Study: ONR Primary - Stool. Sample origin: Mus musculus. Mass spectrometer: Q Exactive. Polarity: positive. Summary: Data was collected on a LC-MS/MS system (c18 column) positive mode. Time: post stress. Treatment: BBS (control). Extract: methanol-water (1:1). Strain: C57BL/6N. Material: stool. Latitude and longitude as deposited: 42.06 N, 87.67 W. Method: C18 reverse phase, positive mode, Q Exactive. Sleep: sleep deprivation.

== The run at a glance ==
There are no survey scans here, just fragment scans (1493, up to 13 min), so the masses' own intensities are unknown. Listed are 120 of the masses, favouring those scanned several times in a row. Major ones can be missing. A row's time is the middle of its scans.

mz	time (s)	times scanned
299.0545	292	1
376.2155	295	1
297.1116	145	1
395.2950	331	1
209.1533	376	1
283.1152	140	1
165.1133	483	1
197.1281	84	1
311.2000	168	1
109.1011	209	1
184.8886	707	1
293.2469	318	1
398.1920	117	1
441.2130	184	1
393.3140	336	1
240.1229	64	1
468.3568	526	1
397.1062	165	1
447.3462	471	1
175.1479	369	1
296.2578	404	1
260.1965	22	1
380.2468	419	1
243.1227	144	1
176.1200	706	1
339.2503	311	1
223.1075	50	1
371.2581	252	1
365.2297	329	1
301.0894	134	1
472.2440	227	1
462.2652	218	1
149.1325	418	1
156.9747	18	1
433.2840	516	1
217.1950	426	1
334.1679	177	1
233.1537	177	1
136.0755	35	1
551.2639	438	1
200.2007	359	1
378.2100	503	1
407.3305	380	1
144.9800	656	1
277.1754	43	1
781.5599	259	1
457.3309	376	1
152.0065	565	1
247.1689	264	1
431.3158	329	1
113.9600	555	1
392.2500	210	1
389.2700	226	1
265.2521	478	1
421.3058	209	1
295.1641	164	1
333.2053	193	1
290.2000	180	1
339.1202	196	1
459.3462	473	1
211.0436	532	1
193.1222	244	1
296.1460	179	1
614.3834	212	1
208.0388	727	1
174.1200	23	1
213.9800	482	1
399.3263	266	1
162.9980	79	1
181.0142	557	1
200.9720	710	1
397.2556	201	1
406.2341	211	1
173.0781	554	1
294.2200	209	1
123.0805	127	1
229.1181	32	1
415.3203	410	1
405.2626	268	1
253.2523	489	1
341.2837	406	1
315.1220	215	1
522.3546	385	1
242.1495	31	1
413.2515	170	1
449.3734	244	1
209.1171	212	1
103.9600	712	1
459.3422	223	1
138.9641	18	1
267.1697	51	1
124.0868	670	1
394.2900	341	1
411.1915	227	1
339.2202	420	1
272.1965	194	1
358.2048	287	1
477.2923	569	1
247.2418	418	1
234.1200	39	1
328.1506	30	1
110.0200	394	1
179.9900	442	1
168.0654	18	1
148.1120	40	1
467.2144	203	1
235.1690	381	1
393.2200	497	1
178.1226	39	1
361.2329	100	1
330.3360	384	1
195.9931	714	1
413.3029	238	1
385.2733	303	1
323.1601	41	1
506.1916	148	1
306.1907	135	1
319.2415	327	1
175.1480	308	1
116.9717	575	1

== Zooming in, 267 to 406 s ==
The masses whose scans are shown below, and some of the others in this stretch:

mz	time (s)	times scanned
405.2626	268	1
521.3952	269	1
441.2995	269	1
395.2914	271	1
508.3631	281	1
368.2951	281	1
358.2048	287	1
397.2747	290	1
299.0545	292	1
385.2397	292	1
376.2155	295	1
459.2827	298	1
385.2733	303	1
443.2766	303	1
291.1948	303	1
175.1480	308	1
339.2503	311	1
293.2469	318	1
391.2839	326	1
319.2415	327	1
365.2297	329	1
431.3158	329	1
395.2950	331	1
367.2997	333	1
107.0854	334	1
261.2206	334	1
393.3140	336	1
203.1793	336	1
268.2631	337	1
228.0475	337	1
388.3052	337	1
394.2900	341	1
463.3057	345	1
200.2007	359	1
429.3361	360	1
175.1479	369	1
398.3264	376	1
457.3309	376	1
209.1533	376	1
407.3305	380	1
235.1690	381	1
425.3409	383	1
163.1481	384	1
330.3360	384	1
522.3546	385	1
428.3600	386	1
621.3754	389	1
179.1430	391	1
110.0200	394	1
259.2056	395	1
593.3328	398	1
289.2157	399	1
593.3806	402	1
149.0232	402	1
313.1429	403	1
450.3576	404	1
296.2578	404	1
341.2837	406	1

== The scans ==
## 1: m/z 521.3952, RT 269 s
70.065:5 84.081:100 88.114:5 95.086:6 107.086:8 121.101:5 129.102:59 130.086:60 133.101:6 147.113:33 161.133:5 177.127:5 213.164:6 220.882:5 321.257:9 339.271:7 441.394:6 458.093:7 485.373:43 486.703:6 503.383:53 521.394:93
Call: Likely formula C30H52N2O5 ([M+H]+, ion C30H53N2O5+).
Peak formulas, by exact mass: 70.065: C4H8N+; 84.081: C5H10N+; 95.086: C7H11+; 107.086: C8H11+; 121.101: C9H13+; 129.102: C6H13N2O+; 130.086: C6H12NO2+; 133.101: C10H13+; 147.113: C6H15N2O2+; 161.133: C12H17+; 177.127: C12H17O+; 213.164: C16H21+; 485.373: C30H49N2O3+ loss of 2 H2O; 503.383: C30H51N2O4+ loss of H2O; 521.394: C30H53N2O5+ precursor

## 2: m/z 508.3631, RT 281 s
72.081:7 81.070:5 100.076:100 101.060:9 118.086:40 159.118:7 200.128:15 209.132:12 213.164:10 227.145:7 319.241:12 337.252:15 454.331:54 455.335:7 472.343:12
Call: Likely formula C29H49NO6 ([M+H]+, ion C29H50NO6+). Likely class: Steroids and steroid derivatives.
Peak formulas, by exact mass: 72.081: C4H10N+; 81.070: C6H9+; 100.076: C5H10NO+; 101.060: C5H9O2+; 118.086: C5H12NO2+; 159.118: C12H15+; 200.128: C10H18NO3+; 209.132: C16H17+; 213.164: C16H21+; 454.331: C29H44NO3+ loss of 3 H2O; 472.343: C29H46NO4+ loss of 2 H2O

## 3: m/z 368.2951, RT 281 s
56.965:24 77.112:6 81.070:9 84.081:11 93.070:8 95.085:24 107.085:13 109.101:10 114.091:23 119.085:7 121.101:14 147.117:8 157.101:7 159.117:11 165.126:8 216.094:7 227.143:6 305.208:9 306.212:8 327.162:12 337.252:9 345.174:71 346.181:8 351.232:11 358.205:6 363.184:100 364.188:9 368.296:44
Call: By mass alone: 159.117 C12H15+, 157.101 C12H13+, 147.117 C11H15+, 121.101 C9H13+, 119.085 C9H11+, 114.091 C6H12NO+, 109.101 C8H13+, 107.085 C8H11+, 95.085 C7H11+, 93.070 C7H9+, 84.081 C5H10N+, 81.070 C6H9+.

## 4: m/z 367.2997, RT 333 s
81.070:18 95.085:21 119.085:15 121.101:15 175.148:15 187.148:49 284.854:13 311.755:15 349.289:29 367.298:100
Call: Ion formula probably C26H39O+.
Peak formulas, by exact mass: 81.070: C6H9+; 95.085: C7H11+; 119.085: C9H11+; 121.101: C9H13+; 175.148: C13H19+; 187.148: C14H19+; 349.289: C26H37+ loss of H2O; 367.298: C26H39O+ precursor

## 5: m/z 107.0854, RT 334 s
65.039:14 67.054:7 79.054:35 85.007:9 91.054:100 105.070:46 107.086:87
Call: Composition C8H11+; not identified further.
Peak formulas, by exact mass: 65.039: C5H5+ loss of C3H6; 67.054: C5H7+ loss of C3H4; 79.054: C6H7+ loss of C2H4; 91.054: C7H7+ loss of CH4; 107.086: C8H11+ precursor

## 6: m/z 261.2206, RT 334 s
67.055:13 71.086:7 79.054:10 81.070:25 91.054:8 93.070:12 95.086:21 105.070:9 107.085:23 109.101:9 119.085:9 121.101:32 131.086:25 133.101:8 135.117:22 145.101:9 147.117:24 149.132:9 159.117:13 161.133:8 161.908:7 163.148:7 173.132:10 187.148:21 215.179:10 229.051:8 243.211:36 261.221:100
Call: Composition C18H29O+; not identified further. Likely class: Fatty Acyls.
Peak formulas, by exact mass: 67.055: C5H7+; 71.086: C5H11+; 79.054: C6H7+; 81.070: C6H9+; 91.054: C7H7+; 93.070: C7H9+; 95.086: C7H11+; 105.070: C8H9+; 107.085: C8H11+; 109.101: C8H13+; 119.085: C9H11+; 121.101: C9H13+; 131.086: C10H11+; 133.101: C10H13+; 135.117: C10H15+; 145.101: C11H13+; 147.117: C11H15+; 149.132: C11H17+; 159.117: C12H15+; 161.133: C12H17+; 163.148: C12H19+ loss of C6H10O; 173.132: C13H17+ loss of C5H12O; 187.148: C14H19+ loss of C4H10O; 215.179: C16H23+ loss of C2H6O; 243.211: C18H27+ loss of H2O; 261.221: C18H29O+ precursor

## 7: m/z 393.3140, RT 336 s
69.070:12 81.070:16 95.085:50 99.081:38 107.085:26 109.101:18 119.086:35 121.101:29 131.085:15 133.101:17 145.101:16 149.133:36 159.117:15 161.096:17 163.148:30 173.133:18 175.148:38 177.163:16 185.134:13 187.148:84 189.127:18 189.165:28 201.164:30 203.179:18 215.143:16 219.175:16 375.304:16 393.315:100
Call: Composition C28H41O+; not identified further.
Peak formulas, by exact mass: 69.070: C5H9+; 81.070: C6H9+; 95.085: C7H11+; 99.081: C6H11O+; 107.085: C8H11+; 109.101: C8H13+; 119.086: C9H11+; 121.101: C9H13+; 131.085: C10H11+; 133.101: C10H13+; 145.101: C11H13+; 149.133: C11H17+; 159.117: C12H15+; 161.096: C11H13O+; 163.148: C12H19+; 173.133: C13H17+; 175.148: C13H19+; 177.163: C13H21+; 187.148: C14H19+; 189.127: C13H17O+; 189.165: C14H21+; 201.164: C15H21+; 203.179: C15H23+; 215.143: C15H19O+; 219.175: C15H23O+; 375.304: C28H39+ loss of H2O; 393.315: C28H41O+ precursor

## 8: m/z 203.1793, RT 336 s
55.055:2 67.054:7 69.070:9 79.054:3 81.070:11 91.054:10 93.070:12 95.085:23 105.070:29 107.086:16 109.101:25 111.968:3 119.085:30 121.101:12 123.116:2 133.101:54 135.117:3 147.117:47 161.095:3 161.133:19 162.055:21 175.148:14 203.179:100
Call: Composition C15H23+; not identified further.
Peak formulas, by exact mass: 55.055: C4H7+; 67.054: C5H7+; 69.070: C5H9+; 79.054: C6H7+; 81.070: C6H9+; 91.054: C7H7+; 93.070: C7H9+; 95.085: C7H11+; 105.070: C8H9+ loss of C7H14; 107.086: C8H11+ loss of C7H12; 109.101: C8H13+ loss of C7H10; 119.085: C9H11+ loss of C6H12; 121.101: C9H13+ loss of C6H10; 123.116: C9H15+ loss of C6H8; 133.101: C10H13+ loss of C5H10; 135.117: C10H15+ loss of C5H8; 147.117: C11H15+ loss of C4H8; 161.133: C12H17+ loss of C3H6; 175.148: C13H19+ loss of C2H4; 203.179: C15H23+ precursor

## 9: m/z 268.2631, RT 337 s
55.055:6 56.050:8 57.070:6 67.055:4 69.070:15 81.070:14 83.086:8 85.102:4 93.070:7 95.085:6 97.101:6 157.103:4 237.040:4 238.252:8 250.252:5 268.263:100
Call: Composition C17H34NO+; not identified further.
Peak formulas, by exact mass: 55.055: C4H7+; 56.050: C3H6N+; 57.070: C4H9+; 67.055: C5H7+; 69.070: C5H9+; 81.070: C6H9+; 83.086: C6H11+; 85.102: C6H13+; 93.070: C7H9+; 95.085: C7H11+; 97.101: C7H13+; 238.252: C16H32N+ loss of CH2O; 250.252: C17H32N+ loss of H2O; 268.263: C17H34NO+ precursor

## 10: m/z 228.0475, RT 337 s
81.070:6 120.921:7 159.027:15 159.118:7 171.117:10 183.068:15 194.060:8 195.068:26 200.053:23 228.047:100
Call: Composition C13H10NOS+; not identified further.
Peak formulas, by exact mass: 159.027: C10H7S+ loss of C3H3NO; 183.068: C12H9NO+•; 194.060: C13H8NO+ loss of H2S; 195.068: C13H9NO+•; 200.053: C12H10NS+ loss of CO; 228.047: C13H10NOS+ precursor

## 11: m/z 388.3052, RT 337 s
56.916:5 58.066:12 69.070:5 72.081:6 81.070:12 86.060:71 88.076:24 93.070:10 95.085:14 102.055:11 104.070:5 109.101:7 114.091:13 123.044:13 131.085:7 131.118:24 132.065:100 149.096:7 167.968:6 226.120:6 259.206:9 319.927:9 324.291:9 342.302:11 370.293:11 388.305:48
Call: Ion formula probably C21H42NO5+.
Peak formulas, by exact mass: 58.066: C3H8N+; 69.070: C5H9+; 72.081: C4H10N+; 81.070: C6H9+; 86.060: C4H8NO+; 88.076: C4H10NO+; 93.070: C7H9+; 95.085: C7H11+; 102.055: C4H8NO2+; 104.070: C4H10NO2+; 109.101: C8H13+; 114.091: C6H12NO+; 123.044: C7H7O2+; 131.085: C10H11+; 132.065: C5H10NO3+; 149.096: C10H13O+; 259.206: C18H27O+; 324.291: C20H38NO2+ loss of CH2O2 + H2O; 388.305: C21H42NO5+ precursor

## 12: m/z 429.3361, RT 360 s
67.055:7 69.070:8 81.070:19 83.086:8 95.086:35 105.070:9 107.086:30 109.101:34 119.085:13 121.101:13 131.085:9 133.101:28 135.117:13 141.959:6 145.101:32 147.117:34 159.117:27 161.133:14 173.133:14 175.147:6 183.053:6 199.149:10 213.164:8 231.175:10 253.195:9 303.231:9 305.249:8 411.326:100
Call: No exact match. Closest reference: ChenoDeoxyCholic acid, CC(CCC(=O)O)C1CCC2C3C(O)CC4CC(O)CCC4(C)C3CCC12C ([M+H-H2O]+ 375.2894), shifted by +54.0470 (+C4H6). That gives C28H45O3+. The formula is firmer than the structure.
Peak formulas, by exact mass: 67.055: C5H7+; 69.070: C5H9+; 81.070: C6H9+; 83.086: C6H11+; 95.086: C7H11+; 105.070: C8H9+; 107.086: C8H11+; 109.101: C8H13+; 119.085: C9H11+; 121.101: C9H13+; 131.085: C10H11+; 133.101: C10H13+; 135.117: C10H15+; 145.101: C11H13+; 147.117: C11H15+; 159.117: C12H15+; 161.133: C12H17+; 173.133: C13H17+; 199.149: C15H19+; 213.164: C16H21+; 231.175: C16H23O+; 411.326: C28H43O2+ loss of H2O

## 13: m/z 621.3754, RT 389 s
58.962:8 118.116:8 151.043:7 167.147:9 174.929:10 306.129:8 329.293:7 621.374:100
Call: Composition C36H54NaO7+; not identified further. Another ion of the same compound would help confirm this.

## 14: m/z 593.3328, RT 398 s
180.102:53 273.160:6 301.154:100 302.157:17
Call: Composition C33H45N4O6+; not identified further.
Peak formulas, by exact mass: 180.102: C10H14NO2+; 273.160: C16H21N2O2+; 301.154: C17H21N2O3+

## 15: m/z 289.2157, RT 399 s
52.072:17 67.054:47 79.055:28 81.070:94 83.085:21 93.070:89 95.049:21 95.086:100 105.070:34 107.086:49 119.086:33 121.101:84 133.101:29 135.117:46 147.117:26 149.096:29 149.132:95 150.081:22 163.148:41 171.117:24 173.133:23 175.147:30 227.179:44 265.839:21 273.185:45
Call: Composition C19H29O2+; not identified further.
Peak formulas, by exact mass: 67.054: C5H7+; 79.055: C6H7+; 81.070: C6H9+; 83.085: C6H11+; 93.070: C7H9+; 95.049: C6H7O+; 95.086: C7H11+; 105.070: C8H9+; 107.086: C8H11+; 119.086: C9H11+; 121.101: C9H13+; 133.101: C10H13+; 135.117: C10H15+; 147.117: C11H15+; 149.096: C10H13O+; 149.132: C11H17+; 163.148: C12H19+; 171.117: C13H15+; 173.133: C13H17+; 227.179: C17H23+ loss of C2H6O2; 273.185: C18H25O2+ loss of CH4

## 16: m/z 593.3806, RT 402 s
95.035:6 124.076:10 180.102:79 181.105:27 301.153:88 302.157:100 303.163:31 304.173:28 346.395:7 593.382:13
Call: By mass alone: 124.076 C7H10NO+, 95.035 C3H3N4+.

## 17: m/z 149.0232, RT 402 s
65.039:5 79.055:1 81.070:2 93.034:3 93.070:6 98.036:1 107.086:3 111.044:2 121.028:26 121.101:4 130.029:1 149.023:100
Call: Composition C8H5O3+; not identified further.
Peak formulas, by exact mass: 65.039: C5H5+ loss of C3O3; 93.034: C6H5O+ loss of C2O2; 121.028: C7H5O2+ loss of CO; 149.023: C8H5O3+ precursor

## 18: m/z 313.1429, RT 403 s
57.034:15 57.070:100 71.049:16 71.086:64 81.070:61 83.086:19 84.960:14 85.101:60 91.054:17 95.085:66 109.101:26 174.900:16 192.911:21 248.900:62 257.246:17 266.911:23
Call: Composition C19H21O4+; not identified further.
Peak formulas, by exact mass: 57.034: C3H5O+; 57.070: C4H9+; 71.049: C4H7O+; 71.086: C5H11+; 81.070: C6H9+; 83.086: C6H11+; 85.101: C6H13+; 91.054: C7H7+; 95.085: C7H11+; 109.101: C8H13+

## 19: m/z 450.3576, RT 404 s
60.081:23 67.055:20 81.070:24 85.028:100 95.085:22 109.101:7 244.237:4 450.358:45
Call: Composition C27H48NO4+; not identified further. Likely class: Fatty Acyls.
Peak formulas, by exact mass: 60.081: C3H10N+; 67.055: C5H7+; 81.070: C6H9+; 85.028: C4H5O2+; 95.085: C7H11+; 109.101: C8H13+; 450.358: C27H48NO4+ precursor

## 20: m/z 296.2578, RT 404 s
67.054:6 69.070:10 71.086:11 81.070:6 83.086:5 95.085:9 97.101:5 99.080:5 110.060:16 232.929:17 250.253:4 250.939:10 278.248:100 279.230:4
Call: Composition C18H34NO2+; not identified further.
Peak formulas, by exact mass: 67.054: C5H7+; 69.070: C5H9+; 71.086: C5H11+; 81.070: C6H9+; 83.086: C6H11+; 95.085: C7H11+; 97.101: C7H13+; 99.080: C6H11O+; 110.060: C6H8NO+; 250.253: C17H32N+ loss of CH2O2; 278.248: C18H32NO+ loss of H2O

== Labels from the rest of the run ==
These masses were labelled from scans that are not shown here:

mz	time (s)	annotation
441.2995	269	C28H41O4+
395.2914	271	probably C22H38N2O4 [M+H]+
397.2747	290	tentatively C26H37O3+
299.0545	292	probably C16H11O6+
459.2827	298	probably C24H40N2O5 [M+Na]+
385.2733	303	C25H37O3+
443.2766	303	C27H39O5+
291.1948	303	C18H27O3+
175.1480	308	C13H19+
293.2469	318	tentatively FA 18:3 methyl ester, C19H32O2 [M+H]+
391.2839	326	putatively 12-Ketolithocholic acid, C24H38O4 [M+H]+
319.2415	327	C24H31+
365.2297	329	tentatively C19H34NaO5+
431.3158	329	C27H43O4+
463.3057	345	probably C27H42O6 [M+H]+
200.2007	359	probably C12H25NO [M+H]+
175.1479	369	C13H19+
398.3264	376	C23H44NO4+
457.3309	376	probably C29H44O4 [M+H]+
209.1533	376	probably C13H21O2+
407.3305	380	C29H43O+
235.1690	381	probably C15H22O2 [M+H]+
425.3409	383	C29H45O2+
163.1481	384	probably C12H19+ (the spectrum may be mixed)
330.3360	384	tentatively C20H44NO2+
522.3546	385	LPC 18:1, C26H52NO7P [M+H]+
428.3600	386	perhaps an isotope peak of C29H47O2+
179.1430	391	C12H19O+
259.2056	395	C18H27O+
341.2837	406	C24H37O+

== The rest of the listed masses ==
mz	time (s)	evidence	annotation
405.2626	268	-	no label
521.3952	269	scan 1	probably C30H52N2O5 [M+H]+
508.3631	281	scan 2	probably C29H49NO6 [M+H]+
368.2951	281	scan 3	no label
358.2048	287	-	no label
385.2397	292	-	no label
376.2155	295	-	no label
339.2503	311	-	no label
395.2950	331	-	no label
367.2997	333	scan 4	tentatively C26H39O+
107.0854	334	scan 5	C8H11+
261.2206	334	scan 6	C18H29O+
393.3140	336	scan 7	C28H41O+
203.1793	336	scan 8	C15H23+
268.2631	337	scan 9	C17H34NO+
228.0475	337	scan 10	C13H10NOS+
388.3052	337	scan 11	tentatively C21H42NO5+
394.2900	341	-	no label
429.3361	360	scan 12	C28H45O3+
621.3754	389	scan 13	probably C36H54NaO7+
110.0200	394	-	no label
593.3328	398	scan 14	C33H45N4O6+
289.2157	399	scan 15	C19H29O2+
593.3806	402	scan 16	no label
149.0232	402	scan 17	C8H5O3+
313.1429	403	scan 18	C19H21O4+
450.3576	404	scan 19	C27H48NO4+
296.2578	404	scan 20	C18H34NO2+